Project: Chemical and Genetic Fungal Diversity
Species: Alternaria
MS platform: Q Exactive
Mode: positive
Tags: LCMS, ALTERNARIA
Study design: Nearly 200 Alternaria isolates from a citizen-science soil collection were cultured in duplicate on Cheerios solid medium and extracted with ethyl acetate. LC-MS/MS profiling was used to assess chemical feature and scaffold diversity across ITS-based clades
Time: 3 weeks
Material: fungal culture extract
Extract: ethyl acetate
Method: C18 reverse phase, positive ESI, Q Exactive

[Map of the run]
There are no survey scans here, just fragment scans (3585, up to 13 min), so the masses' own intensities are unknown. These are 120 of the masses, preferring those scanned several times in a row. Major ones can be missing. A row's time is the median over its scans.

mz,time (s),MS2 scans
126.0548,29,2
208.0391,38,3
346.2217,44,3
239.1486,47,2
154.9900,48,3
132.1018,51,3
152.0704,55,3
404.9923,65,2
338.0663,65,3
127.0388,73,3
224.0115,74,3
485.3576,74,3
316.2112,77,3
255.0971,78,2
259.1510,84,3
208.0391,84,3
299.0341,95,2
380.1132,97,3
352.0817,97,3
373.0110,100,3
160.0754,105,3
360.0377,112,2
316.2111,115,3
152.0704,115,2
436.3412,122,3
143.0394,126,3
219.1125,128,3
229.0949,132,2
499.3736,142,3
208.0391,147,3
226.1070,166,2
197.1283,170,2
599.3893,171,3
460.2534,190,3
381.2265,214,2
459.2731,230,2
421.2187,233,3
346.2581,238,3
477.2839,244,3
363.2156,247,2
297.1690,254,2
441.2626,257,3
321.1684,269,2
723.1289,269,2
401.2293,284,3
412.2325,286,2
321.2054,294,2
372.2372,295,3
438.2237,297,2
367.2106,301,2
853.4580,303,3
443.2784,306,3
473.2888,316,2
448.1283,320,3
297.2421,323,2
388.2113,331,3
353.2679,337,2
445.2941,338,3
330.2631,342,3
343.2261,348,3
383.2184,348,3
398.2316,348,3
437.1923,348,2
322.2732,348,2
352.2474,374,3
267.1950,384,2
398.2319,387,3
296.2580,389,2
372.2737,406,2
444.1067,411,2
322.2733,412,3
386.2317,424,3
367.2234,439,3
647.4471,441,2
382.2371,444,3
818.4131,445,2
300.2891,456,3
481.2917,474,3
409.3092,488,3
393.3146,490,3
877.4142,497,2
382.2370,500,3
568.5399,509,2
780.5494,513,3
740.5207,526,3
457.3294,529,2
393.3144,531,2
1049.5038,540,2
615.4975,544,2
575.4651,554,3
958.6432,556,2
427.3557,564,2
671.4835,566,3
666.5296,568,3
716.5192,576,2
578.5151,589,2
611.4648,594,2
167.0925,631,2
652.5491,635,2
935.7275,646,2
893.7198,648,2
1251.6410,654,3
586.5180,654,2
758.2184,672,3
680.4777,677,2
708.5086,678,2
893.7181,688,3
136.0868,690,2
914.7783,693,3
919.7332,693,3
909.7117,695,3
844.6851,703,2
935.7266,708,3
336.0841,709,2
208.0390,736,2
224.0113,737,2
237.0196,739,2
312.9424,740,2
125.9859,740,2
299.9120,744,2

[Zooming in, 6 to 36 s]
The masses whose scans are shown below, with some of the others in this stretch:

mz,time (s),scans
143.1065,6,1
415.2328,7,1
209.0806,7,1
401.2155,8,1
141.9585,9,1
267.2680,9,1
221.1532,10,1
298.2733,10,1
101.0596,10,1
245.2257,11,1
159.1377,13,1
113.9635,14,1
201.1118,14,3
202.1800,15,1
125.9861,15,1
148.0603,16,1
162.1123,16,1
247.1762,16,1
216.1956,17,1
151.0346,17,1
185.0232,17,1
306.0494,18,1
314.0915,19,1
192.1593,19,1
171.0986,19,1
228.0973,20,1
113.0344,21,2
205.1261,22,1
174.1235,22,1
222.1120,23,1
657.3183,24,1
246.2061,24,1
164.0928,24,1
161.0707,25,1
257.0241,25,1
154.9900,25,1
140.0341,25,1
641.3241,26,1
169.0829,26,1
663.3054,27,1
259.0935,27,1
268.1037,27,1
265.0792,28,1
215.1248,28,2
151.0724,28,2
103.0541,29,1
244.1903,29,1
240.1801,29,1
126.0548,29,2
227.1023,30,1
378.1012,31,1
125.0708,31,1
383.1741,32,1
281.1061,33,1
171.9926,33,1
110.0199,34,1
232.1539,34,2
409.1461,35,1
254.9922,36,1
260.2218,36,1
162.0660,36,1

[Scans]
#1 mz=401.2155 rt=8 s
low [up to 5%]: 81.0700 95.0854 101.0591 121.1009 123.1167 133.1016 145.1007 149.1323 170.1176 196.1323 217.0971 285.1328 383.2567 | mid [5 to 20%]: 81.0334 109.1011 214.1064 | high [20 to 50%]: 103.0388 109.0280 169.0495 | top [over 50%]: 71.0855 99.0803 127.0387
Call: Best ion formula, uncertain: C20H33O8+. A better scan would help confirm this.
Peak formulas, by exact mass: m/z 169.0495 C8H9O4+ | m/z 149.1323 C11H17+ | m/z 145.1007 C11H13+ | m/z 127.0387 C6H7O3+ | m/z 123.1167 C9H15+ | m/z 109.1011 C8H13+ | m/z 109.0280 C6H5O2+ | m/z 103.0388 C4H7O3+ | m/z 99.0803 C6H11O+ | m/z 95.0854 C7H11+ | m/z 81.0334 C5H5O+ | m/z 71.0855 C5H11+

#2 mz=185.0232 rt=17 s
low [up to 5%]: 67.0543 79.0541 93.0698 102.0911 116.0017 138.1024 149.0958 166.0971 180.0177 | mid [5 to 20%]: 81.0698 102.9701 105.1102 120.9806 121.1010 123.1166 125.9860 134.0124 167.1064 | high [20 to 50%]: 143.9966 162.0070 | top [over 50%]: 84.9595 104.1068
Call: Probably not a sample metabolite as such: calcium adduct ion, CaC5H9N2O3+. A better scan would help confirm this.

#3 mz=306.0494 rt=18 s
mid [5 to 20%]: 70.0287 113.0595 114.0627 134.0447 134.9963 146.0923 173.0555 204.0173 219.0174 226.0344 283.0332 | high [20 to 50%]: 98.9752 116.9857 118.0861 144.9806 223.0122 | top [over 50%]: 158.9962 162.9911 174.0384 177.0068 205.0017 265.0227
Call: Likely metal adduct ion. A better scan would help confirm this.

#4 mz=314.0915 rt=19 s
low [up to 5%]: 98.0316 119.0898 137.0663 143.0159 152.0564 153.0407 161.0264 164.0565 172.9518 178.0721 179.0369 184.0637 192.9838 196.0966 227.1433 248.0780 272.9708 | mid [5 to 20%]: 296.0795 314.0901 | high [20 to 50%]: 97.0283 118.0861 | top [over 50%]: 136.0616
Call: Tentatively 5'-Deoxy-5'-(methylsulfinyl)adenosine, C[S+]([O-])CC1OC(n2cnc3c(N)ncnc32)C(O)C1O or a related isomer (C11H15N5O4S, [M+H]+). Class: 5'-deoxyribonucleosides.
Chance of each structure for C11H15N5O4S [M+H]+: 5'-Deoxy-5'-(methylsulfinyl)adenosine, C[S+]([O-])CC1OC(n2cnc3c(N)ncnc32)C(O)C1O, p=24% | other, p=76%
Peak formulas, by exact mass: m/z 314.0901 C11H16N5O4S+ precursor | m/z 136.0616 C5H6N5+ (C6H10O4S lost) | m/z 118.0861 C5H12NO2+ (C6H4N4O2S lost) | m/z 97.0283 C5H5O2+

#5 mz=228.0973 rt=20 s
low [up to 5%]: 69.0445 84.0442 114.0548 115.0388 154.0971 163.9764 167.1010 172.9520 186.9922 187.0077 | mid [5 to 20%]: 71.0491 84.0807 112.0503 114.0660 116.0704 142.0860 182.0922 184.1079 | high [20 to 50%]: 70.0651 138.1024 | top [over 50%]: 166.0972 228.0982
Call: Likely formula C9H13N3O4 ([M+H]+, ion C9H14N3O4+).
Peak formulas, by exact mass: m/z 228.0982 C9H14N3O4+ precursor | m/z 184.1079 C8H14N3O2+ (CO2 lost) | m/z 182.0922 C8H12N3O2+ (CH2O2 lost) | m/z 166.0972 C8H12N3O+ (CH2O3 lost) | m/z 154.0971 C7H12N3O+ (C2H2O3 lost) | m/z 142.0860 C7H12NO2+ (C2H2N2O2 lost) | m/z 138.1024 C7H12N3+ (C2H2O4 lost) | m/z 116.0704 C5H10NO2+ (C4H4N2O2 lost) | m/z 114.0660 C4H8N3O+ (C5H6O3 lost) | m/z 112.0503 C4H6N3O+ (C5H8O3 lost) | m/z 84.0807 C5H10N+ (C4H4N2O4 lost) | m/z 84.0442 C4H6NO+ (C5H8N2O3 lost) | m/z 71.0491 C4H7O+ (C5H7N3O3 lost) | m/z 70.0651 C4H8N+ (C5H6N2O4 lost)

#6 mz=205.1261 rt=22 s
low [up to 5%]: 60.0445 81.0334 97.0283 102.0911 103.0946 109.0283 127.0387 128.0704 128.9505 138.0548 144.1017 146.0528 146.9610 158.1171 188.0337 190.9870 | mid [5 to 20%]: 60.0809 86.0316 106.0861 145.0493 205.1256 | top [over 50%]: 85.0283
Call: Composition C9H18NO4+; not identified further. What was isolated is the M+1 isotope of that ion.

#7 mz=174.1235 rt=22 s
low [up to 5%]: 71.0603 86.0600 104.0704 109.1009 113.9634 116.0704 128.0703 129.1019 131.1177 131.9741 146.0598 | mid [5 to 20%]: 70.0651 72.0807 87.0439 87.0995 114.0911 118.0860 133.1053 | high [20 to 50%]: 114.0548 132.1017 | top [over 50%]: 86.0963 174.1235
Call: Likely formula C7H15N3O2 ([M+H]+, ion C7H16N3O2+). Class: Carboxylic acids and derivatives.
Chance of each structure for C7H15N3O2 [M+H]+: N-amidino-leucine, CC(C)CC(NC(=N)N)C(=O)O, p=15% | N-amidino-isoleucine, CCC(C)C(NC(=N)N)C(=O)O, p=6% | CN=C(NC)NCCCC(=O)O (in silico), p=5% | CC(C)C(C(=O)O)N(C)C(=N)N (in silico), p=4% | other, p=70%
Peak formulas, by exact mass: m/z 174.1235 C7H16N3O2+ precursor | m/z 132.1017 C6H14NO2+ (CH2N2 lost) | m/z 118.0860 C5H12NO2+ (C2H4N2 lost) | m/z 114.0911 C6H12NO+ (CH4N2O lost) | m/z 114.0548 C5H8NO2+ (C2H8N2 lost) | m/z 87.0439 C4H7O2+ (C3H9N3 lost) | m/z 86.0963 C5H12N+ (C2H4N2O2 lost) | m/z 72.0807 C4H10N+ (C3H6N2O2 lost) | m/z 70.0651 C4H8N+ (C3H8N2O2 lost)

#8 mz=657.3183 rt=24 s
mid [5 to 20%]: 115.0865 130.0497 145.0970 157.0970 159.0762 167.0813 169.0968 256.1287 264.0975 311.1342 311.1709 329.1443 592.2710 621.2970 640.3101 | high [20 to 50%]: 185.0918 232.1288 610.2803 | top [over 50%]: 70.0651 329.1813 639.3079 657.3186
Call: Candidate ion formulas, none certain: C26H49N4O15+ 0.13. Precursor loses H2O to 639.3079, 2 H2O to 621.2970. By mass alone: 169.0968 C8H13N2O2+, 167.0813 C8H11N2O2+, 159.0762 C6H11N2O3+, 157.0970 C7H13N2O2+, 145.0970 C6H13N2O2+, 130.0497 C5H8NO3+, 115.0865 C5H11N2O+, 70.0651 C4H8N+. Commonly read as 70.0651 (proline immonium), though other structures fit.

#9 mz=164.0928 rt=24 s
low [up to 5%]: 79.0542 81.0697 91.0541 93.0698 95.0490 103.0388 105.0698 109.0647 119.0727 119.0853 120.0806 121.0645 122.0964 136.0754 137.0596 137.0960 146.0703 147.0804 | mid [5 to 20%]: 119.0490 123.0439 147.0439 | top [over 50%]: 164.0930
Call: By mass alone: 136.0754 C8H10NO+, 121.0645 C8H9O+, 120.0806 C8H10N+, 119.0853 C9H11+, 109.0647 C7H9O+, 105.0698 C8H9+, 103.0388 C4H7O3+, 95.0490 C6H7O+, 93.0698 C7H9+, 91.0541 C7H7+.

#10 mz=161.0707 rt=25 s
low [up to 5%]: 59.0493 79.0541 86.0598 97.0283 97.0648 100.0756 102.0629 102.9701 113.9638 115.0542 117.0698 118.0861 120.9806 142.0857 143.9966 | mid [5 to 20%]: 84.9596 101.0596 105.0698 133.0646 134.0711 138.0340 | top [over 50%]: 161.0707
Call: Best ion formula, uncertain: C9H9N2O+. A better scan would help confirm this.

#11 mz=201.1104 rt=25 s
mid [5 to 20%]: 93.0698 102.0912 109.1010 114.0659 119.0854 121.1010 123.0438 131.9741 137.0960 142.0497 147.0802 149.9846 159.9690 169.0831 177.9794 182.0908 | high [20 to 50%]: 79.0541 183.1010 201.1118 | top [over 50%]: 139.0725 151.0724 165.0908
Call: Likely formula C10H16O4 ([M+H]+, ion C10H17O4+).

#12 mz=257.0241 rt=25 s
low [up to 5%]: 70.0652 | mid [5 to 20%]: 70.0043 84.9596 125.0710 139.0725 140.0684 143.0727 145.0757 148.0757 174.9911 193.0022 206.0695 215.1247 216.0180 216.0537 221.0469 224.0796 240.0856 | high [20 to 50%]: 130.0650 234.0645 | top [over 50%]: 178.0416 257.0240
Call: Best ion formula, uncertain: C11H11Cl2N2O+. A better scan would help confirm this.
Peak formulas, by exact mass: m/z 257.0240 C11H11Cl2N2O+ precursor | m/z 221.0469 C11H10ClN2O+ (HCl lost) | m/z 178.0416 C10H9ClN+ (CH2ClNO lost) | m/z 148.0757 C9H10NO+ (C2HCl2N lost) | m/z 145.0757 C9H9N2+ (C2H2Cl2O lost) | m/z 143.0727 C10H9N+• | m/z 130.0650 C9H8N+ (C2H3Cl2NO lost) | m/z 125.0710 C6H9N2O+ (C5H2Cl2 lost) | m/z 84.9596 CH3Cl2+ (C10H8N2O lost) | m/z 70.0652 C4H8N+ (C7H3Cl2NO lost)

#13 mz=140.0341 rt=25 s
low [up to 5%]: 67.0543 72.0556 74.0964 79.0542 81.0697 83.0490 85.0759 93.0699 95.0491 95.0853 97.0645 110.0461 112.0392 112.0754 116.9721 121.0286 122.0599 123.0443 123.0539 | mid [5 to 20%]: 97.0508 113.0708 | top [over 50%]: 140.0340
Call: Best ion formula, uncertain: C6H6NO3+. A better scan would help confirm this.

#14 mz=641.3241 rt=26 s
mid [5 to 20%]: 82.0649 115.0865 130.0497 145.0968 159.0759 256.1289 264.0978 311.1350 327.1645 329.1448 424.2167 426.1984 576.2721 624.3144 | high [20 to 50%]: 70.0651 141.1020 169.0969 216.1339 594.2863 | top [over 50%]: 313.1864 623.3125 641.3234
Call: Likely formula C27H44N8O10 ([M+H]+, ion C27H45N8O10+). Class: Carboxylic acids and derivatives.
Peak formulas, by exact mass: m/z 641.3234 C27H45N8O10+ precursor | m/z 623.3125 C27H43N8O9+ (H2O lost) | m/z 594.2863 C26H40N7O9+ (CH5NO lost) | m/z 426.1984 C18H28N5O7+ | m/z 424.2167 C18H34NO10+ | m/z 327.1645 C13H27O9+ | m/z 313.1864 C14H25N4O4+ | m/z 264.0978 C12H14N3O4+ | m/z 256.1289 C11H18N3O4+ | m/z 216.1339 C9H18N3O3+ | m/z 169.0969 C8H13N2O2+ | m/z 159.0759 C6H11N2O3+ | m/z 145.0968 C6H13N2O2+ | m/z 141.1020 C7H13N2O+ | m/z 130.0497 C5H8NO3+ | m/z 115.0865 C5H11N2O+ | m/z 82.0649 C5H8N+ | m/z 70.0651 C4H8N+

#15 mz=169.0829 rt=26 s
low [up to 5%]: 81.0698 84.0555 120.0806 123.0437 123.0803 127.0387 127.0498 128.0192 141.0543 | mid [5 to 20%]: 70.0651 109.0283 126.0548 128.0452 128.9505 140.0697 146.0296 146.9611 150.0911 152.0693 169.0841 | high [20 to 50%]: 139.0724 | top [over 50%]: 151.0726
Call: Best ion formula, uncertain: C5H9N6O+. Another ion of the same compound would help confirm this.
Peak formulas, by exact mass: m/z 169.0841 C5H9N6O+ precursor | m/z 84.0555 C3H6N3+ (C2H3N3O lost)

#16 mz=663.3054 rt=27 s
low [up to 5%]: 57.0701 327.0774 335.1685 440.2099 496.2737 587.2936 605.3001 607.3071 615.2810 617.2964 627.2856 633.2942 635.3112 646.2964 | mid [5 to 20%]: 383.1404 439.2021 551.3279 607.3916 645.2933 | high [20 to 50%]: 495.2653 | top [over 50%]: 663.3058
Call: Appears at about the same time as scan 14, and together they fit one molecule, C27H44N8O10, as [M+H]+ there and [M+Na]+ here. The ion is then C27H44N8NaO10+.
Peak formulas, by exact mass: m/z 663.3058 C27H44N8NaO10+ precursor | m/z 635.3112 C26H44N8NaO9+ (CO lost) | m/z 633.2942 C26H42N8NaO9+ (CH2O lost) | m/z 605.3001 C25H42N8NaO8+ (C2H2O2 lost) | m/z 496.2737 C21H39N5NaO7+ (C6H5N3O3 lost)

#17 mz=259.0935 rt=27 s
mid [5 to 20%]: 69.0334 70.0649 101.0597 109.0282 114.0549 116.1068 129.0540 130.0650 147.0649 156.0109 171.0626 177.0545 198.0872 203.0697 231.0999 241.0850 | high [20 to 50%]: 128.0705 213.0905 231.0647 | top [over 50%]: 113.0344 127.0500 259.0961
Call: Best ion formula, uncertain: C15H15O4+.

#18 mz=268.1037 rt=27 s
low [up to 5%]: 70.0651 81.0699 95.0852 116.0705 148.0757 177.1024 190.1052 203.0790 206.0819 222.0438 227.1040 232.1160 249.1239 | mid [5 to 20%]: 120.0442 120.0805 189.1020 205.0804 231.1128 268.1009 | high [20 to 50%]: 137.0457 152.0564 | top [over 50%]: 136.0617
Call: Likely Adenosine, Nc1ncnc2c1ncn2C1OC(CO)C(O)C1O (C10H13N5O4, [M+H]+).
Chance of each structure for C10H13N5O4 [M+H]+: Adenosine, Nc1ncnc2c1ncn2C1OC(CO)C(O)C1O, p=82% | other, p=18%
Peak formulas, by exact mass: m/z 268.1009 C10H14N5O4+ precursor | m/z 152.0564 C5H6N5O+ (C5H8O3 lost) | m/z 137.0457 C5H5N4O+ (C5H9NO3 lost) | m/z 136.0617 C5H6N5+ protonated adenine | m/z 120.0805 C8H10N+ (C2H4N4O4 lost) | m/z 120.0442 C7H6NO+ (C3H8N4O3 lost)

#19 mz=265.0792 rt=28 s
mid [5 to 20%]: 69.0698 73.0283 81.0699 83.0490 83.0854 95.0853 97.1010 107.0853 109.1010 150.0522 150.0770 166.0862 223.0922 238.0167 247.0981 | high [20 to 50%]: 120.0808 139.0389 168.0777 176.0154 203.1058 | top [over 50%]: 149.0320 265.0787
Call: Best ion formula, uncertain: C10H14N2NaO5+. A better scan would help confirm this.
Chance of each structure for C10H14N2O5 [M+Na]+: Thymidine, Cc1cn(C2CC(O)C(CO)O2)c(=O)[nH]c1=O, p=13% | other, p=87%
Peak formulas, by exact mass: m/z 265.0787 C10H14N2NaO5+ precursor | m/z 168.0777 C9H12O3+• | m/z 166.0862 C9H12NO2+ (CH2NNaO3 lost) | m/z 150.0522 C6H9NNaO2+ (C4H5NO3 lost) | m/z 149.0320 C5H6N2NaO2+ (C5H8O3 lost) | m/z 139.0389 C7H7O3+ (C3H7N2NaO2 lost) | m/z 120.0808 C8H10N+ (C2H4NNaO5 lost) | m/z 109.1010 C8H13+ (C2HN2NaO5 lost) | m/z 107.0853 C8H11+ (C2H3N2NaO5 lost) | m/z 97.1010 C7H13+ (C3HN2NaO5 lost) | m/z 95.0853 C7H11+ (C3H3N2NaO5 lost) | m/z 83.0854 C6H11+ (C4H3N2NaO5 lost) | m/z 83.0490 C5H7O+ (C5H7N2NaO4 lost) | m/z 81.0699 C6H9+ (C4H5N2NaO5 lost) | m/z 73.0283 C3H5O2+ (C7H9N2NaO3 lost) | m/z 69.0698 C5H9+ (C5H5N2NaO5 lost)

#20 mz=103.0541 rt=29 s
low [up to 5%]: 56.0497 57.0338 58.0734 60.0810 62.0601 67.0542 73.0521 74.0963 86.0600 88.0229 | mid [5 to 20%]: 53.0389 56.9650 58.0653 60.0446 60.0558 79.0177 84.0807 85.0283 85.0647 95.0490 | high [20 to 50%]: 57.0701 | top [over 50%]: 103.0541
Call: By mass alone: 53.0389 C4H5+.

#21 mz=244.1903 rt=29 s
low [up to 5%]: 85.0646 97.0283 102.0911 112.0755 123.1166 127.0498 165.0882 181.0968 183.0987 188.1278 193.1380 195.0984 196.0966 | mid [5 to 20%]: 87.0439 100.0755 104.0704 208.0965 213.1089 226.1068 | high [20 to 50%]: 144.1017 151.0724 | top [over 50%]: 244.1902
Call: Likely formula C13H25NO3 ([M+H]+, ion C13H26NO3+).
Chance of each structure for C13H25NO3 [M+H]+: CC(=O)OCCN1C(C)(C)CC(O)CC1(C)C (in silico), p=9% | CC1(C)CC(O)CC(C)(C)N1CCCC(=O)O, p=3% | other, p=88%
Peak formulas, by exact mass: m/z 244.1902 C13H26NO3+ precursor | m/z 188.1278 C9H18NO3+ (C4H8 lost) | m/z 144.1017 C7H14NO2+ (C6H12O lost) | m/z 123.1166 C9H15+ (C4H11NO3 lost) | m/z 112.0755 C6H10NO+ (C7H16O2 lost) | m/z 104.0704 C4H10NO2+ (C9H16O lost) | m/z 102.0911 C5H12NO+ (C8H14O2 lost) | m/z 100.0755 C5H10NO+ (C8H16O2 lost) | m/z 87.0439 C4H7O2+ (C9H19NO lost) | m/z 85.0646 C5H9O+ (C8H17NO2 lost)

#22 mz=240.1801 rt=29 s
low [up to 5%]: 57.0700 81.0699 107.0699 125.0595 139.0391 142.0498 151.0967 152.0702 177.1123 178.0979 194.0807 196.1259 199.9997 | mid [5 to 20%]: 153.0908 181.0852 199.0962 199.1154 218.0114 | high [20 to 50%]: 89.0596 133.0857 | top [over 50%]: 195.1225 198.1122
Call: Likely formula C10H22O5 ([M+NH4]+, ion C10H26NO5+).
Chance of each structure for C10H22O5 [M+NH4]+: 3,6,9,12-Tetraoxatetradecan-1-ol, CCOCCOCCOCCOCCO, p=20% | other, p=80%
Peak formulas, by exact mass: m/z 195.1225 C8H19O5+ (C2H7N lost) | m/z 177.1123 C8H17O4+ | m/z 107.0699 C4H11O3+ (C6H15NO2 lost) | m/z 89.0596 C4H9O2+

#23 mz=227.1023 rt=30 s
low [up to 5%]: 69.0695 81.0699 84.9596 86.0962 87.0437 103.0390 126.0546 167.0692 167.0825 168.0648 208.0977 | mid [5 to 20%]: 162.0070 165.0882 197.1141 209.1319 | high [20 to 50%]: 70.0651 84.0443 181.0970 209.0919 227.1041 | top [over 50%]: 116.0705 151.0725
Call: Likely formula C10H14N2O4 ([M+H]+, ion C10H15N2O4+). Class: Carboxylic acids and derivatives.
Chance of each structure for C10H14N2O4 [M+H]+: PyroGlu-Pro, O=C1CCC(C(=O)N2CCCC2C(=O)O)N1, p=10% | Cyclo(Pro-Glu), O=C(O)CCC1NC(=O)C2CCCN2C1=O, p=4% | other, p=86%
Peak formulas, by exact mass: m/z 227.1041 C10H15N2O4+ precursor | m/z 209.0919 C10H13N2O3+ (H2O lost) | m/z 181.0970 C9H13N2O2+ (CH2O2 lost) | m/z 168.0648 C8H10NO3+ (C2H5NO lost) | m/z 167.0692 C9H11O3+ (CH4N2O lost) | m/z 116.0705 C5H10NO2+ (C5H5NO2 lost) | m/z 86.0962 C5H12N+ (C5H3NO4 lost) | m/z 84.0443 C4H6NO+ (C6H9NO3 lost) | m/z 70.0651 C4H8N+ (C6H7NO4 lost)

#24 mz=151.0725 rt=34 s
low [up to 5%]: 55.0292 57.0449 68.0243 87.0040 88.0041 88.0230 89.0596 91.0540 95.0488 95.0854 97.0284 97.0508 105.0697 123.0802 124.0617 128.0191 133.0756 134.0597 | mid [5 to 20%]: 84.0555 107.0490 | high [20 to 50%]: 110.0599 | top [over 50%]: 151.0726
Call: Best ion formula, uncertain: C7H12NaO2+. Another ion of the same compound would help confirm this.

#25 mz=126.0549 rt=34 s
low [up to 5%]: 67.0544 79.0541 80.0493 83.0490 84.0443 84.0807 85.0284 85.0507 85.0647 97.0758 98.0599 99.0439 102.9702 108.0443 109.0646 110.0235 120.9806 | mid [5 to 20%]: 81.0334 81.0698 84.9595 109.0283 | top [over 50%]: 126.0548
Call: Composition C6H8NO2+; not identified further.

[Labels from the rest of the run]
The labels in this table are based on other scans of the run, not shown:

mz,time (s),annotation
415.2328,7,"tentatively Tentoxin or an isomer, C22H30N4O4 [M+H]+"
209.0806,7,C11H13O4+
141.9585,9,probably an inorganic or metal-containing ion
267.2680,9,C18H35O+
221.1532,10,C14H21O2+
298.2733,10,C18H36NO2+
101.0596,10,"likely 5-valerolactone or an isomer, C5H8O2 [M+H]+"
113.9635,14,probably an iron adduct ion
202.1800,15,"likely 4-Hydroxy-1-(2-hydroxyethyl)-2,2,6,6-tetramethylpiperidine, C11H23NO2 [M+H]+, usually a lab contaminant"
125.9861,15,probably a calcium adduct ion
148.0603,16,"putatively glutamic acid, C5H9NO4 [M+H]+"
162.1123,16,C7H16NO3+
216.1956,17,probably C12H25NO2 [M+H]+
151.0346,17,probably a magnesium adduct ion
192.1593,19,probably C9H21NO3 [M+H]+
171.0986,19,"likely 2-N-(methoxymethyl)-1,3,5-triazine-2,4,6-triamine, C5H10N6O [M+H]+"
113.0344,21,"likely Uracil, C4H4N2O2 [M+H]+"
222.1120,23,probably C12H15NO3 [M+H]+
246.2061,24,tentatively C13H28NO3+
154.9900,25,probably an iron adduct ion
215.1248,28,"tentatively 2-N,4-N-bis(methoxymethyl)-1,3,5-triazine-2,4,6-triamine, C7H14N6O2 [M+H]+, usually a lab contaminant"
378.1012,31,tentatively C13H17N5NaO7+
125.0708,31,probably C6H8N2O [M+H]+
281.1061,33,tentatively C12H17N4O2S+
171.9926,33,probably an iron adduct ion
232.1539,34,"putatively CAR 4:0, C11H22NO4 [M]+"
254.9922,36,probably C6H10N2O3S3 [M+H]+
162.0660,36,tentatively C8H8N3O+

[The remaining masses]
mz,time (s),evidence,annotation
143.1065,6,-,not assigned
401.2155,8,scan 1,tentatively C20H33O8+
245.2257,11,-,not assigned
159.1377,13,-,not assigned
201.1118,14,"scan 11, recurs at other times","probably C10H16O4 [M+H]+ (perhaps background, or a peak's tail)"
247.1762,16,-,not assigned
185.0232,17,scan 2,probably a calcium adduct ion
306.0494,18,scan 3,probably a metal adduct ion
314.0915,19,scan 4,"tentatively 5'-Deoxy-5'-(methylsulfinyl)adenosine or an isomer, C11H15N5O4S [M+H]+"
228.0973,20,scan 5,probably C9H13N3O4 [M+H]+
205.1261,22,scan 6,perhaps an isotope peak of C9H18NO4+
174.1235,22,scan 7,probably C7H15N3O2 [M+H]+
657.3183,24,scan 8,not assigned
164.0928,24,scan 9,not assigned
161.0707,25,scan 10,tentatively C9H9N2O+
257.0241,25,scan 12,tentatively C11H11Cl2N2O+
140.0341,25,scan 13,tentatively C6H6NO3+
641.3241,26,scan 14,probably C27H44N8O10 [M+H]+
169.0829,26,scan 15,tentatively C5H9N6O+
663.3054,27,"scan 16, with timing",probably [M+Na]+ of the molecule that gives 641.3241 (C27H44N8O10)
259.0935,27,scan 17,tentatively C15H15O4+
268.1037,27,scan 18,"likely Adenosine, C10H13N5O4 [M+H]+"
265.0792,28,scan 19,tentatively C10H14N2NaO5+
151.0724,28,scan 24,tentatively C7H12NaO2+
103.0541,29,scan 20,not assigned
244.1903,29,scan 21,probably C13H25NO3 [M+H]+
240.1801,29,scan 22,probably C10H22O5 [M+NH4]+
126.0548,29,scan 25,probably C6H8NO2+
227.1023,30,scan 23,probably C10H14N2O4 [M+H]+
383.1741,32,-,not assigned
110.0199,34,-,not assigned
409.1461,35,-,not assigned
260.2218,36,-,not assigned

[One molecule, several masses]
- At 26 s, 2 masses probably come from one molecule, C27H44N8O10: 641.3241 [M+H]+ and 663.3054 [M+Na]+.